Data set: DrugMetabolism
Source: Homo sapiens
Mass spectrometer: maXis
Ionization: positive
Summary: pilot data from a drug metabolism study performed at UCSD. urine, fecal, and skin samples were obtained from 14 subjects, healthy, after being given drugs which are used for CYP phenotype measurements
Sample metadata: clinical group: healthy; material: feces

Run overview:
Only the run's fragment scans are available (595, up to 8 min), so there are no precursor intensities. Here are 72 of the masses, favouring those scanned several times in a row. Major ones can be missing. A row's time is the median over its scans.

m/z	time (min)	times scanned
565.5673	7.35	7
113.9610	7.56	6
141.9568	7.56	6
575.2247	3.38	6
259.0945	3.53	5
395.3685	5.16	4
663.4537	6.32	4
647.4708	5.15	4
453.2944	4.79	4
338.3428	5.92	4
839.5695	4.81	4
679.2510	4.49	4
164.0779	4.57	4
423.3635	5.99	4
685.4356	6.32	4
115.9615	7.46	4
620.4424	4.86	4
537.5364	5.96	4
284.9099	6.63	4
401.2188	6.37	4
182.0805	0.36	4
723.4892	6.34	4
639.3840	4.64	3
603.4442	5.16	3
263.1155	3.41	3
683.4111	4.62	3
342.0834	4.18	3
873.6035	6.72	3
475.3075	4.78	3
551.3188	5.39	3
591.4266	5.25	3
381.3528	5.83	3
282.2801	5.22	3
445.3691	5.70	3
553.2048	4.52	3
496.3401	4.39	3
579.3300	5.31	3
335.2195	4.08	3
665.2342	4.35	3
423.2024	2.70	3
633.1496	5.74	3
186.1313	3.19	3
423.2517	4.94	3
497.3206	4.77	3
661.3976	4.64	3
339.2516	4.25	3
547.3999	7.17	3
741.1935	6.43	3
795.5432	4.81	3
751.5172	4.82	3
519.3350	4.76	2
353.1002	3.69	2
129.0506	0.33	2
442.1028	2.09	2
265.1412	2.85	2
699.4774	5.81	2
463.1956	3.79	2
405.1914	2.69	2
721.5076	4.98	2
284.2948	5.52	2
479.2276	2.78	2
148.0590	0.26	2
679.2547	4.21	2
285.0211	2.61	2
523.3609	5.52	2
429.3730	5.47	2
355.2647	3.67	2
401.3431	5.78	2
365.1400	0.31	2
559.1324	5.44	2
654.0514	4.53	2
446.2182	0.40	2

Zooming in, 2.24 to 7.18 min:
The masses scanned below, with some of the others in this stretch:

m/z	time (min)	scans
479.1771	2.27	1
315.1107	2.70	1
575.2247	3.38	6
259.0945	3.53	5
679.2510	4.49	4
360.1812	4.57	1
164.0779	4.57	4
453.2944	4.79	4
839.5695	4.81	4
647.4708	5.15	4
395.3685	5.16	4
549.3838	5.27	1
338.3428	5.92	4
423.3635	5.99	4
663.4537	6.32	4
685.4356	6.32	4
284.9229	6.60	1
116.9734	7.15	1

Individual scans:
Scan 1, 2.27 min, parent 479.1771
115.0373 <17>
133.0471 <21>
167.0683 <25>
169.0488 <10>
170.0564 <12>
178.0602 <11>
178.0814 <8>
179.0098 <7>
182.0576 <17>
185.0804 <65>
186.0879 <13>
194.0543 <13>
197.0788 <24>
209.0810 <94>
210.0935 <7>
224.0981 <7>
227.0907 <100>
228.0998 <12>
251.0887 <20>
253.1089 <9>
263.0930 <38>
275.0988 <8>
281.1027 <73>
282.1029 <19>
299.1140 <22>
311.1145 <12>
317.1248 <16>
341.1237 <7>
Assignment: [M+H]+ of C20H30O13; probably Kelampayoside A, COc1cc(OC2OC(COC3OCC(O)(CO)C3O)C(O)C(O)C2O)cc(OC)c1OC or a near isomer. Likely class: Organooxygen compounds.
Chance of each structure for C20H30O13 [M+H]+:
0.24 Kelampayoside A, COc1cc(OC2OC(COC3OCC(O)(CO)C3O)C(O)C(O)C2O)cc(OC)c1OC
0.03 COc1cc(OC2OC(COC3OCC(O)C(O)C3O)C(O)C(O)C2O)cc(OC)c1OC
0.73 not listed
Peak assignments:
341.1237 = C16H21O8+
317.1248 = C14H21O8+
311.1145 = C15H19O7+
299.1140 = C14H19O7+
281.1027 = C14H17O6+
275.0988 = C8H19O10+
263.0930 = C14H15O5+
251.0887 = C13H15O5+
227.0907 = C11H15O5+
209.0810 = C11H13O4+
197.0788 = C10H13O4+
185.0804 = C9H13O4+
169.0488 = C8H9O4+
167.0683 = C9H11O3+
115.0373 = C5H7O3+

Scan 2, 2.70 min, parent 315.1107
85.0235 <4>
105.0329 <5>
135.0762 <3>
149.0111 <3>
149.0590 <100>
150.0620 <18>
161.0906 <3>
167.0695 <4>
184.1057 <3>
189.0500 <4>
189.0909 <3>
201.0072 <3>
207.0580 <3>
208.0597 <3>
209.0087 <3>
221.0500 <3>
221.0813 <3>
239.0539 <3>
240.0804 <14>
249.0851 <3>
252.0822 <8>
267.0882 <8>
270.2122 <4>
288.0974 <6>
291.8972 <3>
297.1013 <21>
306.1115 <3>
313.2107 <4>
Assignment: Precursor loses H2O to 297.1013. Formula candidates: C12H19N4O4S+ 0.14. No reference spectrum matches.

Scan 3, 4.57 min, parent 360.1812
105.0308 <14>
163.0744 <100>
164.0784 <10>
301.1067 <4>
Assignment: [M+NH4]+ of C20H22O5; best candidate, uncertain: Di(propylene glycol) dibenzoate, CC(COCC(C)OC(=O)c1ccccc1)OC(=O)c1ccccc1.
Chance of each structure for C20H22O5 [M+NH4]+:
0.63 Di(propylene glycol) dibenzoate, CC(COCC(C)OC(=O)c1ccccc1)OC(=O)c1ccccc1
0.14 2-(2-benzoyloxypropoxy)propyl benzoate, CC(COC(=O)c1ccccc1)OCC(C)OC(=O)c1ccccc1
0.06 2-(1-benzoyloxypropan-2-yloxy)propyl benzoate, CC(COC(=O)c1ccccc1)OC(C)COC(=O)c1ccccc1
0.04 3-(3-benzoyloxypropoxy)propyl benzoate, O=C(OCCCOCCCOC(=O)c1ccccc1)c1ccccc1
0.13 not listed
Peak assignments:
163.0744 = C10H11O2+

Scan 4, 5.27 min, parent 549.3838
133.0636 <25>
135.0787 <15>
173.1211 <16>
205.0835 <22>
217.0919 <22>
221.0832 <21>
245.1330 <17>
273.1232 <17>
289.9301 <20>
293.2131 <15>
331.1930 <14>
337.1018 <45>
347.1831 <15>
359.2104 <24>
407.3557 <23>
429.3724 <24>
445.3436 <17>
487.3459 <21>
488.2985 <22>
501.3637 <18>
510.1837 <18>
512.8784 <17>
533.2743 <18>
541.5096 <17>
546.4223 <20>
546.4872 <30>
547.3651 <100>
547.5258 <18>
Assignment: Tentative composition C32H53O7+. This scan alone may not settle the call.

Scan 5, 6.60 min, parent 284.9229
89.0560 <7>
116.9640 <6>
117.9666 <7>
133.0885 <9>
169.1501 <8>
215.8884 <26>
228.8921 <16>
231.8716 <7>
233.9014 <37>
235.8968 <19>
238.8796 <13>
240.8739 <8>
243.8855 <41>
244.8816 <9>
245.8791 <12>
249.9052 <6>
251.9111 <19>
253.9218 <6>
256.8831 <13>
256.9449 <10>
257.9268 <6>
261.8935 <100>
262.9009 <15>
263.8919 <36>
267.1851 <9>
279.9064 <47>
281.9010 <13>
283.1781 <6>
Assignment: Reads as inorganic or metal-containing ion.

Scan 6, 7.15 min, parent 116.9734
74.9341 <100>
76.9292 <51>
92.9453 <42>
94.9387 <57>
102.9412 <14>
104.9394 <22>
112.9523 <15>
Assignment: Reads as inorganic or metal-containing ion.

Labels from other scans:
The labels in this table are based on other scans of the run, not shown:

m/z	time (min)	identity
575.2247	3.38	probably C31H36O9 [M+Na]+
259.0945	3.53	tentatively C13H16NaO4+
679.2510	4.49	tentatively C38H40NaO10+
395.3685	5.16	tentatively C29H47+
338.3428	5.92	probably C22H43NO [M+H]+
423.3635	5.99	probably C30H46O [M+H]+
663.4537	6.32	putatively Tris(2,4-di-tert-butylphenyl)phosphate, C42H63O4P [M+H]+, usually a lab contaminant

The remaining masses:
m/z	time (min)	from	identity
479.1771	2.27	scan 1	likely Kelampayoside A or an isomer, C20H30O13 [M+H]+
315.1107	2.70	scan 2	not assigned
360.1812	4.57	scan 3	tentatively Di(propylene glycol) dibenzoate, C20H22O5 [M+NH4]+, usually a lab contaminant
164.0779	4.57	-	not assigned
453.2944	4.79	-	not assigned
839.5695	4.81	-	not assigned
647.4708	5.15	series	probably a PEG-type polymer or detergent, in a series 44.026 Da apart in neutral mass
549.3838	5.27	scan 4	tentatively C32H53O7+
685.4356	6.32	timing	probably [M+Na]+ of the molecule that gives 663.4537 (putatively Tris(2,4-di-tert-butylphenyl)phosphate), usually a lab contaminant
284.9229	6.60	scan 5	probably an inorganic or metal-containing ion
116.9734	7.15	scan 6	probably an inorganic or metal-containing ion

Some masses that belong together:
- At 6.32 min, 2 masses probably come from one molecule, putatively Tris(2,4-di-tert-butylphenyl)phosphate (C42H63O4P), usually a lab contaminant: 663.4537 [M+H]+ and 685.4356 [M+Na]+.